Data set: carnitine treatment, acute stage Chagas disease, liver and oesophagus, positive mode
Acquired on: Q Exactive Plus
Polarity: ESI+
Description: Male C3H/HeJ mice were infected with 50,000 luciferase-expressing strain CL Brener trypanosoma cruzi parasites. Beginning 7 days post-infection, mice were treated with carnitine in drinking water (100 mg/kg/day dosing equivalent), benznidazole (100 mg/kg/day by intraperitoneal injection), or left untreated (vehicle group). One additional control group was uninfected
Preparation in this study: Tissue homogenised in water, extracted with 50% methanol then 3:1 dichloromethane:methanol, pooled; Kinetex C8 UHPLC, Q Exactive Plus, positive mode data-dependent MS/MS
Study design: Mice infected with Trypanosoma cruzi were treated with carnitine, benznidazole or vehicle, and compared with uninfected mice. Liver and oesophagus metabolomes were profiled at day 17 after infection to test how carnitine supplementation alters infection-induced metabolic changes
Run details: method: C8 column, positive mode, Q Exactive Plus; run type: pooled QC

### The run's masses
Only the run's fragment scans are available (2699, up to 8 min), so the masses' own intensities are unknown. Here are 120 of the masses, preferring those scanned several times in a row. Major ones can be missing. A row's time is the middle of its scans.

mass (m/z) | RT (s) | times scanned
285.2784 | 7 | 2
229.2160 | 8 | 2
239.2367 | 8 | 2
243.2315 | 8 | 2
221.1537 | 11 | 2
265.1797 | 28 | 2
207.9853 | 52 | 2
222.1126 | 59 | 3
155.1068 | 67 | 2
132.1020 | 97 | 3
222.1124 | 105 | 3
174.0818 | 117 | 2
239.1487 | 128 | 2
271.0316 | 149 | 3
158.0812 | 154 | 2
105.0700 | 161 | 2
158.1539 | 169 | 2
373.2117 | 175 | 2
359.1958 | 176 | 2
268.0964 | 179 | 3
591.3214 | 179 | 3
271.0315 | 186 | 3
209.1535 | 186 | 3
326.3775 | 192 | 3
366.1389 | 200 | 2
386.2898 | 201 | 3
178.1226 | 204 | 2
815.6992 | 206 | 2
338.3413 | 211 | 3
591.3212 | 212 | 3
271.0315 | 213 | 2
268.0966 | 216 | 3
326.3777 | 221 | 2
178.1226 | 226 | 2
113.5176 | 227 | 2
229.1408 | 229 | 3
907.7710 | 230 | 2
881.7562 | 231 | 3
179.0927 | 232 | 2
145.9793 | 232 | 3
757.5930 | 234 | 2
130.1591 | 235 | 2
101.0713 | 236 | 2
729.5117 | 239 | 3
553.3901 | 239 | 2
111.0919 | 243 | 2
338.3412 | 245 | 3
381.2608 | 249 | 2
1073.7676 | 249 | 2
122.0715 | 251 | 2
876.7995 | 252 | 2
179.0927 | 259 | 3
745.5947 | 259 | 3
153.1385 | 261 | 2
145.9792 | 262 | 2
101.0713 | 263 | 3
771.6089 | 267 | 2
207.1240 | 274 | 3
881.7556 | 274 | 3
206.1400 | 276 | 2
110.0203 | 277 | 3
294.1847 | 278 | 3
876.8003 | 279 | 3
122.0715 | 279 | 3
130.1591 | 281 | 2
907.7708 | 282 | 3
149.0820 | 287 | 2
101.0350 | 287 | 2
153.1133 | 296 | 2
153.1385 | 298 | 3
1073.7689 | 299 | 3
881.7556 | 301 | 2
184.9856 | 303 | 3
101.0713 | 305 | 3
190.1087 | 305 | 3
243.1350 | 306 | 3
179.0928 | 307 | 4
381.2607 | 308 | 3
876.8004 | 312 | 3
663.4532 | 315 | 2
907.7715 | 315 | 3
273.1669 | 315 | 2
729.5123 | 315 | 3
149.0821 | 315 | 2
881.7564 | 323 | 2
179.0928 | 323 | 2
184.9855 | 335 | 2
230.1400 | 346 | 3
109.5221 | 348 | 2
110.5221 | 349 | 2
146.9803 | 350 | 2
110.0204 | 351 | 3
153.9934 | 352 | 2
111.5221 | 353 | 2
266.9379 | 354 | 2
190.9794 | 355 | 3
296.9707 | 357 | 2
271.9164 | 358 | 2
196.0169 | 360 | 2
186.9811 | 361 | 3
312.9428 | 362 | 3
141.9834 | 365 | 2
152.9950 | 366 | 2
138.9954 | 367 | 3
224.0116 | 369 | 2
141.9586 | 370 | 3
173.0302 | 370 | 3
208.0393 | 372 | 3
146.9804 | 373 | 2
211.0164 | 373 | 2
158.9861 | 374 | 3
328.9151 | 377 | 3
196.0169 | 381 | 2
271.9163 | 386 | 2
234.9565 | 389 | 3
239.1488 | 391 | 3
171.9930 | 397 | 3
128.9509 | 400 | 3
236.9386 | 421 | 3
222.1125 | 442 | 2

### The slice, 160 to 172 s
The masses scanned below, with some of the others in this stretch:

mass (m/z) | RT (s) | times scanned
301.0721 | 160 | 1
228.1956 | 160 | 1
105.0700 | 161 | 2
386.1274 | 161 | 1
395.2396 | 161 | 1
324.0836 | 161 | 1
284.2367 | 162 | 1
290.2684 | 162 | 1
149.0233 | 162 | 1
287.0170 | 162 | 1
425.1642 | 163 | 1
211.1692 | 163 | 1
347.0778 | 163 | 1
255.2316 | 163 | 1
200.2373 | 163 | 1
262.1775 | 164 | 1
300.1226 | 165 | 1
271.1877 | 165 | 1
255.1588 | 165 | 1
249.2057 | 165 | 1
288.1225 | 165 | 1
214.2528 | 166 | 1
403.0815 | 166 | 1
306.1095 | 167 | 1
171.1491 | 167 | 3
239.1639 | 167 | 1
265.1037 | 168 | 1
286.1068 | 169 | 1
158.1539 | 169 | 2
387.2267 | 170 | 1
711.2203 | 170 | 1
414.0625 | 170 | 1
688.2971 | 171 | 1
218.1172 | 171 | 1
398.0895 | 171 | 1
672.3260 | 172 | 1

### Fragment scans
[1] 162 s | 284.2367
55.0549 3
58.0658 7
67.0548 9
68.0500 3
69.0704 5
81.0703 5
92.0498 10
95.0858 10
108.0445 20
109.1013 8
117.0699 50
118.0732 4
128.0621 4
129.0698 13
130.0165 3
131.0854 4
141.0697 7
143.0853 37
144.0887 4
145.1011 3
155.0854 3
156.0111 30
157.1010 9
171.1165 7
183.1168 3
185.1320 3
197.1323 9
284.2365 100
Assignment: Fragment formulas: 143.0853 C11H11+, 129.0698 C10H9+, 117.0699 C9H9+, 92.0498 C6H6N+. Likely formula C20H29N ([M+H]+, ion C20H30N+). Estimated probability 0.86.
Ranked candidates for C20H29N [M+H]+:
CN(C)CCC=C1c2ccccc2CCC2CCCCC12, p=28%
other, p=72%

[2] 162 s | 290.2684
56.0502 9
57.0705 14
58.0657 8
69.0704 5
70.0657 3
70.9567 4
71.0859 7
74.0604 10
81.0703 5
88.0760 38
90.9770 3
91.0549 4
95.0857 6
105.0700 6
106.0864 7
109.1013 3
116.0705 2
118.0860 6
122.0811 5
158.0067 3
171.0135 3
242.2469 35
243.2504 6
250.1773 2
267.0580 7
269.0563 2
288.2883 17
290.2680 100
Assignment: Likely formula C16H35NO3 ([M+H]+, ion C16H36NO3+). Estimated probability 0.82. Class: Organonitrogen compounds.
Ranked candidates for C16H35NO3 [M+H]+:
N,N-bis(2-hydroxyethyl)dodecan-1-amine oxide, CCCCCCCCCCCC[N+]([O-])(CCO)CCO, p=49%
other, p=51%

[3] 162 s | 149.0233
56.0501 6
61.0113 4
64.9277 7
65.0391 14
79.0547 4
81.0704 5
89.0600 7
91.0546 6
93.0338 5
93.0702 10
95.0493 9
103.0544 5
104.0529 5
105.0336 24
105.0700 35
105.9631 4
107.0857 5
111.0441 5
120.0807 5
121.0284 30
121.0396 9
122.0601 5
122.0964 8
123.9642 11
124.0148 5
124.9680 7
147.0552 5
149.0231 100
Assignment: Mass differences fit CO to 121.0284, CO2 to 105.0336. By mass alone: 93.0338 C6H5O+, 65.0391 C5H5+.

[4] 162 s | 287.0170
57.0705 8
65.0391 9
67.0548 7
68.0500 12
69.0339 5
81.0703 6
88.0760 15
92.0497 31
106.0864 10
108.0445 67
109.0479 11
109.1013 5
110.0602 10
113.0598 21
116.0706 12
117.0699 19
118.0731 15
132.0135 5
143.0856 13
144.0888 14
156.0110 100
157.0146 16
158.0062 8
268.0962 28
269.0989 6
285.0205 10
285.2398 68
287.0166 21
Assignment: By mass alone: 110.0602 C6H8NO+, 108.0445 C6H6NO+, 68.0500 C4H6N+, 65.0391 C5H5+, 57.0705 C4H9+.

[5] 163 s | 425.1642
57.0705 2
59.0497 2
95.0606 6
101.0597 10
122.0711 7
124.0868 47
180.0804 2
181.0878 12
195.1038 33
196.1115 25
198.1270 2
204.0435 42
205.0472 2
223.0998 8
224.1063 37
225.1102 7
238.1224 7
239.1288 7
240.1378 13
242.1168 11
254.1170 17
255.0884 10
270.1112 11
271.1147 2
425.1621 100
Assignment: By mass alone: 124.0868 C6H10N3+, 122.0711 C6H8N3+, 101.0597 C5H9O2+, 95.0606 C5H7N2+. Tentative formulas, best first: C22H25N4O3S+, score 0.53. The first would be C22H24N4O3S as [M+H]+.

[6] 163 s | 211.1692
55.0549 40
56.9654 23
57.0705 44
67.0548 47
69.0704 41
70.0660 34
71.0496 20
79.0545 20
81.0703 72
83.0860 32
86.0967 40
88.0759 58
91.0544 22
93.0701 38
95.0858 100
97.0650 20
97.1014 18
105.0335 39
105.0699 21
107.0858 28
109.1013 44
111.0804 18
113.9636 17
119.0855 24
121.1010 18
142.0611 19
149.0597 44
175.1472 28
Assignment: Mass differences fit 2 H2O to 175.1472. By mass alone: 109.1013 C8H13+, 95.0858 C7H11+, 81.0703 C6H9+, 67.0548 C5H7+, 57.0705 C4H9+.

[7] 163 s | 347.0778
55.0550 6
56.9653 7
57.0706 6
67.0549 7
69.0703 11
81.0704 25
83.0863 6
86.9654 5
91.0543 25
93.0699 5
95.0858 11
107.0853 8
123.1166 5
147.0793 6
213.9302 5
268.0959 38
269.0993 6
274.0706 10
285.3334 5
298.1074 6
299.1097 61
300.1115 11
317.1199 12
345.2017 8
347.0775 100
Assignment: By mass alone: 107.0853 C8H11+, 95.0858 C7H11+, 91.0543 C7H7+, 81.0704 C6H9+, 69.0703 C5H9+.

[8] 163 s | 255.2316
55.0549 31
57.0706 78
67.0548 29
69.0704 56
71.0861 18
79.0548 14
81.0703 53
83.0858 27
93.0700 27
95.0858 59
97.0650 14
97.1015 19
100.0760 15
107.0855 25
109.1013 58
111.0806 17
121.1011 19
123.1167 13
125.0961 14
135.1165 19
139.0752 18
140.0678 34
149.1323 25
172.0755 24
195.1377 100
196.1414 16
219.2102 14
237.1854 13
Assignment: Mass differences fit 2 H2O to 219.2102. The ion is C16H31O2+. Estimated probability 1.00. Class: Fatty Acyls.

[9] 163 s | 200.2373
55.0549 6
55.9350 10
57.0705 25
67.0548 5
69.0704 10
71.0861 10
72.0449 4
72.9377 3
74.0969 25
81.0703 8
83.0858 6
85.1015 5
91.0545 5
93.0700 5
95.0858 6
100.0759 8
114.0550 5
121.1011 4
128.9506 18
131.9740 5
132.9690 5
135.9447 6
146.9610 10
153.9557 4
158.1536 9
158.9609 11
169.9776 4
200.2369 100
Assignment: Best ion formula, uncertain: C13H30N+. A better scan would help confirm this.

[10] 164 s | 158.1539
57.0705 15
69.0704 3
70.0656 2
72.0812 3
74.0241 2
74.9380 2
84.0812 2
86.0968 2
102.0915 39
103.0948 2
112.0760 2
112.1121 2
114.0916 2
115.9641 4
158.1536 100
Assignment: Fragment formulas: 112.1121 C7H14N+, 102.0915 C5H12NO+, 72.0812 C4H10N+, 70.0656 C4H8N+, 69.0704 C5H9+, 57.0705 C4H9+. Likely formula C9H19NO ([M+H]+, ion C9H20NO+). Estimated probability 0.92.

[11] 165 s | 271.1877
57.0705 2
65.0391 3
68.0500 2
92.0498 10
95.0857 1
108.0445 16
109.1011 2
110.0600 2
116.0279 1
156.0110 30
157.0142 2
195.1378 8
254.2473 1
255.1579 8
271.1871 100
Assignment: The ion is C13H28NaO4+. Another ion of the same compound would help confirm this.

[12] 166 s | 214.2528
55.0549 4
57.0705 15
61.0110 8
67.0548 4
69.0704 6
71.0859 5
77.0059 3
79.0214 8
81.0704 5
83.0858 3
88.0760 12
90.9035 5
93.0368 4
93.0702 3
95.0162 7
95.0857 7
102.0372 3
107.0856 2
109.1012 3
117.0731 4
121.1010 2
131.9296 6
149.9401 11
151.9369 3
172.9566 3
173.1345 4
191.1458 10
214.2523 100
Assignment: The ion is C14H32N+.

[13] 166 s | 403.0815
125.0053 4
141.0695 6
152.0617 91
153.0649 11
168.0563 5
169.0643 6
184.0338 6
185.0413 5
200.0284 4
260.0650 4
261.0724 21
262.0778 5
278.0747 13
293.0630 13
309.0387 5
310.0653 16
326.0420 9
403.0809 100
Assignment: Assigned ions: 293.0630 C18H13O2S+, 261.0724 C18H13S+, 185.0413 C12H9S+, 169.0643 C12H9O+, 141.0695 C11H9+, 125.0053 C6H5OS+. Likely formula C24H18O2S2 ([M+H]+, ion C24H19O2S2+). Estimated probability 0.74. Class: Benzene and substituted derivatives.
Ranked candidates:
1-(benzenesulfinyl)-4-[4-(benzenesulfinyl)phenyl]benzene, O=S(c1ccccc1)c1ccc(-c2ccc(S(=O)c3ccccc3)cc2)cc1 as [M+H]+, p=44%
O=S(c1ccccc1)c1ccc([S+](=O)(c2ccccc2)c2ccccc2)cc1 as [M]+ (in silico), p=4%
other, p=52%

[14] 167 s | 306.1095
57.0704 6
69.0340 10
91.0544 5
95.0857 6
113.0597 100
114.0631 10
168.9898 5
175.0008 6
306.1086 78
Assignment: Tentative formulas, best first: C12H21NO6P+, score 0.64. Assuming C12H21NO6P+: fragments: 113.0597 C6H9O2+, 69.0340 C4H5O+.

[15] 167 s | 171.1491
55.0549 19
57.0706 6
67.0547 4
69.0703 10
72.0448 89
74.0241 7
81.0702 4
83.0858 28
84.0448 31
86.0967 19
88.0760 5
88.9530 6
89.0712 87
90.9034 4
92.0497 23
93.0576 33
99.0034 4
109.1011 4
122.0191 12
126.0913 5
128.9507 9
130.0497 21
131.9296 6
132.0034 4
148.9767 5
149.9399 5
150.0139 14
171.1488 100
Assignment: Likely formula C9H18N2O ([M+H]+, ion C9H19N2O+). Estimated probability 0.86.
Ranked candidates for C9H18N2O [M+H]+:
3-Cyclohexyl-1,1-dimethylurea, CN(C)C(=O)NC1CCCCC1, p=34%
other, p=66%

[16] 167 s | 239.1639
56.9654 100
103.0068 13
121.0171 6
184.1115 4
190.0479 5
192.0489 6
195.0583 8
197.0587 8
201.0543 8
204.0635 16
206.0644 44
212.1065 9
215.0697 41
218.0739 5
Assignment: The ion is C14H23O3+. A better scan would help confirm this. Some main peaks are unassigned, so the spectrum may be mixed.

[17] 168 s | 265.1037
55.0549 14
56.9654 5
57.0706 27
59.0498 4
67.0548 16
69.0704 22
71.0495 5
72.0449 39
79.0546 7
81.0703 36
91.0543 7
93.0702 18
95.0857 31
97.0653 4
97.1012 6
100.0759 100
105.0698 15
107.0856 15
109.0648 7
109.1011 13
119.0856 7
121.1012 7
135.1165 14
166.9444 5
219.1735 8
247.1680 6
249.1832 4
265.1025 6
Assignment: Best ion formula, uncertain: C12H18NaO5+. Another ion of the same compound would help confirm this. Estimated probability 0.55.

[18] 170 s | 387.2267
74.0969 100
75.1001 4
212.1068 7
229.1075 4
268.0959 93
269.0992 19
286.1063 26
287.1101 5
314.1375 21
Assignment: Likely formula C22H30N2O4 ([M+H]+, ion C22H31N2O4+). Estimated probability 0.90.

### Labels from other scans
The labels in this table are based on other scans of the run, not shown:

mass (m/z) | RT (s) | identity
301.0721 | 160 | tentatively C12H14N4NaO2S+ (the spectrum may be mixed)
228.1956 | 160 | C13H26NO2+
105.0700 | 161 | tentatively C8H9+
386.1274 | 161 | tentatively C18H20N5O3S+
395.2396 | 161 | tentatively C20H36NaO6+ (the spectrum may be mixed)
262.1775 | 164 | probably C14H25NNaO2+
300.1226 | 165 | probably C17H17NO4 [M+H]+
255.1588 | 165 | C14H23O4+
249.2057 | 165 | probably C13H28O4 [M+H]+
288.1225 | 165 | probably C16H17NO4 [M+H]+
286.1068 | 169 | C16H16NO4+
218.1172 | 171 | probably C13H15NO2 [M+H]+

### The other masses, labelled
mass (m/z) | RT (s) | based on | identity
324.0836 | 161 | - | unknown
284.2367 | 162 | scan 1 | probably C20H29N [M+H]+
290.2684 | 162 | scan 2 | probably C16H35NO3 [M+H]+
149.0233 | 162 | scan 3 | unknown
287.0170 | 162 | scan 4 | unknown
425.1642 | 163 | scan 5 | unknown
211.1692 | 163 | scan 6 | unknown
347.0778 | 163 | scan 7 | unknown
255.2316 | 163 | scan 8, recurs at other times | C16H31O2+ (perhaps background, or a peak's tail)
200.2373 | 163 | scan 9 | tentatively C13H30N+
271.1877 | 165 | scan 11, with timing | probably [M+Na]+ of the molecule that gives 249.2057 (C13H28O4)
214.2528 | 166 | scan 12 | probably C14H32N+
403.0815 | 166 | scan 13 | probably C24H18O2S2 [M+H]+
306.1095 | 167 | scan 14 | unknown
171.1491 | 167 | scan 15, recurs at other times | probably C9H18N2O [M+H]+ (perhaps background, or a peak's tail)
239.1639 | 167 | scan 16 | probably C14H23O3+ (the spectrum may be mixed)
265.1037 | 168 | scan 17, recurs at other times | tentatively C12H18NaO5+ (perhaps background, or a peak's tail)
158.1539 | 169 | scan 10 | probably C9H19NO [M+H]+
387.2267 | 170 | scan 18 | probably C22H30N2O4 [M+H]+
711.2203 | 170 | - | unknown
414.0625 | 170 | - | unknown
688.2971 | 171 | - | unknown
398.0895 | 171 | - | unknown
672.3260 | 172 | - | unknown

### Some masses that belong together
- At 165 s, 2 masses probably come from one molecule, C13H28O4: 249.2057 [M+H]+ and 271.1877 [M+Na]+.